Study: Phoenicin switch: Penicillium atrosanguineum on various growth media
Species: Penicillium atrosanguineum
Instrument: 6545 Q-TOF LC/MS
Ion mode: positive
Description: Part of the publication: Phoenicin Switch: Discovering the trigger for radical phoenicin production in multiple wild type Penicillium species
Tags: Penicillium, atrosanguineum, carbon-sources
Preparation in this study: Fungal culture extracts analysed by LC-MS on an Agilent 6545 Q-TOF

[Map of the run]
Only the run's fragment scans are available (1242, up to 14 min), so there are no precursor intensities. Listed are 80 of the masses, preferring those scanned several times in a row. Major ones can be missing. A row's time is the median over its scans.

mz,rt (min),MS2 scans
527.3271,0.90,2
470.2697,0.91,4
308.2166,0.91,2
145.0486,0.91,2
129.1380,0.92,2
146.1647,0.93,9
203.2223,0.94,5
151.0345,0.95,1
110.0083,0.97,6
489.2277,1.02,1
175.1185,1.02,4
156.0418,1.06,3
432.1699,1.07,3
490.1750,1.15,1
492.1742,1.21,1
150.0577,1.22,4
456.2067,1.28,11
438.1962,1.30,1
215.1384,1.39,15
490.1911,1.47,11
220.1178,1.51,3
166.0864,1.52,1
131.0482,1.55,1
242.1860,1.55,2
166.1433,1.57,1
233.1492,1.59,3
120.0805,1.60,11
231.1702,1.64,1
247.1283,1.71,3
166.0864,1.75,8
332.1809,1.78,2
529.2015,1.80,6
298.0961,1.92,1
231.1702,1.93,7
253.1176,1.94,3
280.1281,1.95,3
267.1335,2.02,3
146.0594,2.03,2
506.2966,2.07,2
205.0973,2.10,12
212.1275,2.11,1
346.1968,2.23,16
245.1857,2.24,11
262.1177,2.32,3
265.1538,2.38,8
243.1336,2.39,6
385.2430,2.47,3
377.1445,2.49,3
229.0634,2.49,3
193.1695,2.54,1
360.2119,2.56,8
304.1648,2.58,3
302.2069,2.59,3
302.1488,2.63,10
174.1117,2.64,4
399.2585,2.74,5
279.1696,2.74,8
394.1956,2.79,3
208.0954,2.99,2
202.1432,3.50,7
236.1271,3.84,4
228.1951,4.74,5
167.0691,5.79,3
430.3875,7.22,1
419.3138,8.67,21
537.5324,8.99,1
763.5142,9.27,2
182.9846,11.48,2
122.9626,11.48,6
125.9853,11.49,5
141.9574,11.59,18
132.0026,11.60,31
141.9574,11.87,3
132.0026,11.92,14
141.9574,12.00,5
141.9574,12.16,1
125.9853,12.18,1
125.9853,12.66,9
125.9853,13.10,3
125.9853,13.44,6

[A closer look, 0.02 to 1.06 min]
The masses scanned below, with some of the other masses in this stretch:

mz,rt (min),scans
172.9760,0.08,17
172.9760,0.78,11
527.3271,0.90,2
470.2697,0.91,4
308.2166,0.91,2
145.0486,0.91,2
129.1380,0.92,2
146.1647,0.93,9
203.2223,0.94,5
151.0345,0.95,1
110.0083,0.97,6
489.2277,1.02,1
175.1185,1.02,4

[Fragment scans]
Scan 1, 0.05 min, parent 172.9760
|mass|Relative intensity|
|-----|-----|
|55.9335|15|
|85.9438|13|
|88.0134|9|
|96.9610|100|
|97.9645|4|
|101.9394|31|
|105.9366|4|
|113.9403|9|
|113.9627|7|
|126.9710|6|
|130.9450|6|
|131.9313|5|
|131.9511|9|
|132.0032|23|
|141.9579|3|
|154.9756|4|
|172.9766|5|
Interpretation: Likely inorganic or metal-containing ion.

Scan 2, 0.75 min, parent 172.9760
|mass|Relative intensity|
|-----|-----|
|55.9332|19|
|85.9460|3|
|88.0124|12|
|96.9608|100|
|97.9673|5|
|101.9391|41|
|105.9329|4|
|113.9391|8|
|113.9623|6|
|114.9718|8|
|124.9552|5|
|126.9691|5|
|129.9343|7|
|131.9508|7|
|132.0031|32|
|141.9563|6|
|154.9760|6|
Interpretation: Likely inorganic or metal-containing ion.

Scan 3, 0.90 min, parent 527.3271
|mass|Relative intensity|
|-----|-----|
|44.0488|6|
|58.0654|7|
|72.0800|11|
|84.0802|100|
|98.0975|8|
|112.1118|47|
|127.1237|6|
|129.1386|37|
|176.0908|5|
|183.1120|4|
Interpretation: Small ions: 129.1386 C7H17N2+, 127.1237 C7H15N2+, 112.1118 C7H14N+, 84.0802 C5H10N+, 72.0800 C4H10N+, 58.0654 C3H8N+, 44.0488 C2H6N+. Formula: undetermined. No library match.

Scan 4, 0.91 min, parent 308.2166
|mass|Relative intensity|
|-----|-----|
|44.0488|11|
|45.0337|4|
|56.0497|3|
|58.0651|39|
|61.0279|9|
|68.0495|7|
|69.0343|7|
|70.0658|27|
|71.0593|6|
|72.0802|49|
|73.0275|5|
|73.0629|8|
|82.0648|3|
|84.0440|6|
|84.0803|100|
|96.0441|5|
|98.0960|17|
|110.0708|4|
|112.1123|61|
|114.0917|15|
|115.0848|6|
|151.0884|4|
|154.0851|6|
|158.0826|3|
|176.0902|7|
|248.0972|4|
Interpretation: Likely formula C13H29N3O5 ([M+H]+, ion C13H30N3O5+). Likely class: Organooxygen compounds. A better scan would help confirm this.
Annotated peaks: 44.0488 C2H6N+; 58.0651 C3H8N+; 61.0279 C2H5O2+; 68.0495 C4H6N+; 69.0343 C4H5O+; 70.0658 C4H8N+; 72.0802 C4H10N+; 73.0275 C3H5O2+; 84.0440 C4H6NO+; 84.0803 C5H10N+; 96.0441 C5H6NO+; 98.0960 C6H12N+; 112.1123 C7H14N+; 114.0917 C6H12NO+

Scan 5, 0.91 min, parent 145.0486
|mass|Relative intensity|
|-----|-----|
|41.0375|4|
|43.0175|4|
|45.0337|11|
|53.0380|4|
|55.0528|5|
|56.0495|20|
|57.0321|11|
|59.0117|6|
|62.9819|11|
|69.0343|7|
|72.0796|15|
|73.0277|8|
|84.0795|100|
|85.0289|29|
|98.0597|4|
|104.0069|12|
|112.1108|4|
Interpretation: Mass differences fit C2H4O2 to 85.0289. Small ions: 85.0289 C4H5O2+, 73.0277 C3H5O2+, 69.0343 C4H5O+, 45.0337 C2H5O+. Formula: undetermined. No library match.

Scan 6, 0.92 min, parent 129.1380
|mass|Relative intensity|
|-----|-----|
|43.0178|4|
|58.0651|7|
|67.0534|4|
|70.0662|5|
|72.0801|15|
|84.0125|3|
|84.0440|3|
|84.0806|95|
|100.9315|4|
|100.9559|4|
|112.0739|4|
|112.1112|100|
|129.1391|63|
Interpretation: The ion is C7H17N2+. Likely class: Organonitrogen compounds. A better scan would help confirm this.
Annotated peaks: 58.0651 C3H8N+ (loss of C4H9N); 72.0801 C4H10N+ (loss of C3H7N); 84.0806 C5H10N+ (loss of C2H7N); 112.1112 C7H14N+ (loss of NH3); 129.1391 precursor
Chance of each structure for C7H16N2 [M+H]+: 3-pyrrolidin-1-ylpropan-1-amine, NCCCN1CCCC1: 0.34; other: 0.66

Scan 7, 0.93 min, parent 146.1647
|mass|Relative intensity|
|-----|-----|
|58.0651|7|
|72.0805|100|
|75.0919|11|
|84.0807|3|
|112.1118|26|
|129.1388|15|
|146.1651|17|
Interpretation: C7H19N3, seen as [M+H]+. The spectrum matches spermidine, NCCCCNCCCN (MSI level 2). Compound class: Organic nitrogen compounds > Organonitrogen compounds.
Annotated peaks: 58.0651 C3H8N+ (loss of C4H12N2); 72.0805 C4H10N+ (piece *CCCCN); 75.0919 C3H11N2+ (loss of C4H9N); 129.1388 C7H17N2+ (loss of NH3); 146.1651 precursor

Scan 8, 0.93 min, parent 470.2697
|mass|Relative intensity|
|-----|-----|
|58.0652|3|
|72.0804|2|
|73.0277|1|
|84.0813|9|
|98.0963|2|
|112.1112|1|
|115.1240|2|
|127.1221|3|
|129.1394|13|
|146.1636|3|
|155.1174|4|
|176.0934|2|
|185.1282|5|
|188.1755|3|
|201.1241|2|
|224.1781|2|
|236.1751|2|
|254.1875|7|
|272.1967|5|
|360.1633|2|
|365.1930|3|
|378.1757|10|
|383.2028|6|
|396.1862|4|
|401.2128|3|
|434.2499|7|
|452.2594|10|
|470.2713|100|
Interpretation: Likely formula C19H39N3O10 ([M+H]+, ion C19H40N3O10+).
Annotated peaks: 58.0652 C3H8N+; 72.0804 C4H10N+; 73.0277 C3H5O2+; 84.0813 C5H10N+; 98.0963 C6H12N+; 112.1112 C7H14N+; 127.1221 C7H15N2+; 129.1394 C7H17N2+; 155.1174 C8H15N2O+; 176.0934 C10H12N2O+•; 185.1282 C9H17N2O2+; 188.1755 C9H22N3O+; 201.1241 C9H17N2O3+; 236.1751 C13H22N3O+; 272.1967 C13H26N3O3+; 360.1633 C16H26NO8+; 365.1930 C15H29N2O8+; 378.1757 C16H28NO9+; 383.2028 C15H31N2O9+ (loss of C4H9NO); 396.1862 C16H30NO10+ (loss of C3H10N2); 401.2128 C15H33N2O10+ (loss of C4H7N); 434.2499 C19H36N3O8+ (loss of 2 H2O); 452.2594 C19H38N3O9+ (loss of H2O); 470.2713 precursor
Chance of each structure for C19H39N3O10 [M+H]+: O=C(CNCCCCNCCCNCC(=O)C(O)C(O)C(O)CO)C(O)C(O)C(O)CO: 0.50; other: 0.50

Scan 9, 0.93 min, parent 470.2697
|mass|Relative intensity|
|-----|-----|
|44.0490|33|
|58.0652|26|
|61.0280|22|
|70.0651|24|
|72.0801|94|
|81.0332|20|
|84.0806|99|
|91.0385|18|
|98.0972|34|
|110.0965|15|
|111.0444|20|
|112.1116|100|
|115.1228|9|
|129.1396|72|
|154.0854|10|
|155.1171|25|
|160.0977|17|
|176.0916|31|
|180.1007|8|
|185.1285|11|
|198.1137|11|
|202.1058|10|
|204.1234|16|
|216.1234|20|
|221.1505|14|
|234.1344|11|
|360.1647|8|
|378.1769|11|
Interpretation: Likely formula C19H39N3O10 ([M+H]+, ion C19H40N3O10+). A better scan would help confirm this.
Annotated peaks: 44.0490 C2H6N+; 58.0652 C3H8N+; 61.0280 C2H5O2+; 70.0651 C4H8N+; 72.0801 C4H10N+; 81.0332 C5H5O+; 84.0806 C5H10N+; 91.0385 C3H7O3+; 98.0972 C6H12N+; 110.0965 C7H12N+; 111.0444 C6H7O2+; 112.1116 C7H14N+; 115.1228 C6H15N2+; 129.1396 C7H17N2+; 154.0854 C8H12NO2+; 155.1171 C8H15N2O+; 160.0977 C7H14NO3+; 176.0916 C7H14NO4+; 185.1285 C9H17N2O2+; 204.1234 C9H18NO4+; 216.1234 C10H18NO4+; 221.1505 C9H21N2O4+; 234.1344 C10H20NO5+; 360.1647 C16H26NO8+; 378.1769 C16H28NO9+
Chance of each structure for C19H39N3O10 [M+H]+: O=C(CNCCCCNCCCNCC(=O)C(O)C(O)C(O)CO)C(O)C(O)C(O)CO: 0.32; other: 0.68

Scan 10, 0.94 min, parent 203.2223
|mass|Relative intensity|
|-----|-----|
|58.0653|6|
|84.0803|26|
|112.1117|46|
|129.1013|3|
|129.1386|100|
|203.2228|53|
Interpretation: Likely Spermine, NCCCNCCCCNCCCN (C10H26N4, [M+H]+). Likely class: Organonitrogen compounds. A better scan would help confirm this.
Annotated peaks: 58.0653 C3H8N+; 84.0803 C5H10N+; 129.1386 C7H17N2+ (piece *CCCCNCCCN); 203.2228 precursor
Chance of each structure for C10H26N4 [M+H]+: Spermine, NCCCNCCCCNCCCN: 0.87; other: 0.13

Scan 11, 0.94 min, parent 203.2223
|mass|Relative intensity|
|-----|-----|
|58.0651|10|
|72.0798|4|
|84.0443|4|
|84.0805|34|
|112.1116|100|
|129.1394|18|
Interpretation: The ion is C10H27N4+. Much of the strong signal is not assigned to this ion.

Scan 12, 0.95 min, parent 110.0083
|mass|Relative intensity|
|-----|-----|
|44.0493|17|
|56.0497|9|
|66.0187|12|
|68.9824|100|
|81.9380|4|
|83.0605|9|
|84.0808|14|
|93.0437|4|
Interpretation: Likely inorganic or metal-containing ion. A better scan would help confirm this.

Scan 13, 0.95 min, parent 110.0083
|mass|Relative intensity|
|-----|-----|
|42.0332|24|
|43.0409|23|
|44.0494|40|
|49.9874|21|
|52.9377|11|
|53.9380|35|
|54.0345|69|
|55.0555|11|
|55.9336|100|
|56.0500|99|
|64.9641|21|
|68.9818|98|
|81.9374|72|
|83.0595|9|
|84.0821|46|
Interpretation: Likely inorganic or metal-containing ion. A better scan would help confirm this.

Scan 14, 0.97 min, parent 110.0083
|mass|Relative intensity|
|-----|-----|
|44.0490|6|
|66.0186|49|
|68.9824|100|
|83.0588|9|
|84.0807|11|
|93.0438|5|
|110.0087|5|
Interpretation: Likely inorganic or metal-containing ion. A better scan would help confirm this.

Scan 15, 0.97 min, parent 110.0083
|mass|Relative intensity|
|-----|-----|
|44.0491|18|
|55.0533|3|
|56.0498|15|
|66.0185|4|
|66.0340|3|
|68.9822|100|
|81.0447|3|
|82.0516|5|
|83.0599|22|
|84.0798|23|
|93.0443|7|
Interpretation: Likely inorganic or metal-containing ion. A better scan would help confirm this.

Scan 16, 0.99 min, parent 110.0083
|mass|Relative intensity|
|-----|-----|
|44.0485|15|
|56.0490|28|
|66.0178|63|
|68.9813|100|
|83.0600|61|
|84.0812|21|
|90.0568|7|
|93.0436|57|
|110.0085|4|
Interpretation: Likely inorganic or metal-containing ion. A better scan would help confirm this.

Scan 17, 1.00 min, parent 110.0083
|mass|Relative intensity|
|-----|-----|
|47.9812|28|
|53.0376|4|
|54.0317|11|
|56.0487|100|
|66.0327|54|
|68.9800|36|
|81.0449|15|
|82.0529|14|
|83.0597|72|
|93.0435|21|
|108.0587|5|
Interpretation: Likely inorganic or metal-containing ion. A better scan would help confirm this.

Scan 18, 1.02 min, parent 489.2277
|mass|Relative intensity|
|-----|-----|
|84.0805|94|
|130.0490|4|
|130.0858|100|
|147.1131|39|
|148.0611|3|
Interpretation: Small ions: 147.1131 C6H15N2O2+, 84.0805 C5H10N+. Ranked ion formulas (unconfirmed): C18H37N2O13+ 0.38. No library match.

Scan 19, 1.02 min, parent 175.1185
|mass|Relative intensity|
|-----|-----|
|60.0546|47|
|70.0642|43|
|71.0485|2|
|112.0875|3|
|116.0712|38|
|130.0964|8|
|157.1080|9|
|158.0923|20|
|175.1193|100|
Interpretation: [M+H]+ of C6H14N4O2; best candidate, uncertain: Arginine, NC(N)=NCCCC(N)C(=O)O. Likely class: Carboxylic acids and derivatives.
Annotated peaks: 70.0642 C4H8N+; 112.0875 C5H10N3+ (loss of CH5NO2); 116.0712 C5H10NO2+ (loss of CH5N3); 157.1080 C6H13N4O+ (loss of H2O); 158.0923 C6H12N3O2+ (loss of NH3); 175.1193 precursor
Chance of each structure for C6H14N4O2 [M+H]+: Arginine, NC(N)=NCCCC(N)C(=O)O: 0.69; other: 0.31

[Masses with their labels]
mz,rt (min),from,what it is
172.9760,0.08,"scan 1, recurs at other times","probably an inorganic or metal-containing ion (perhaps background, or a peak's tail)"
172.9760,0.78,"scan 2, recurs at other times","probably an inorganic or metal-containing ion (perhaps background, or a peak's tail)"
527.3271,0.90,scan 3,no label
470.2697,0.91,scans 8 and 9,probably C19H39N3O10 [M+H]+
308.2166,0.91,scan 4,probably C13H29N3O5 [M+H]+
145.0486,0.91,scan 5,no label
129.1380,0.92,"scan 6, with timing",probably [M+H-NH3]+ of the molecule that gives 146.1647 (putatively spermidine)
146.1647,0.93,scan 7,"putatively spermidine, C7H19N3 [M+H]+"
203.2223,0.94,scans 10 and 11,"likely Spermine, C10H26N4 [M+H]+"
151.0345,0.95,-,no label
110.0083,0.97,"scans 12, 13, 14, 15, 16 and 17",probably an inorganic or metal-containing ion
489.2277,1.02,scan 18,no label
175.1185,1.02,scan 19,"tentatively Arginine, C6H14N4O2 [M+H]+"

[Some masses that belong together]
- At 0.93 min, 2 masses probably come from one molecule, putatively spermidine (C7H19N3): 146.1647 [M+H]+ and 129.1380 [M+H-NH3]+.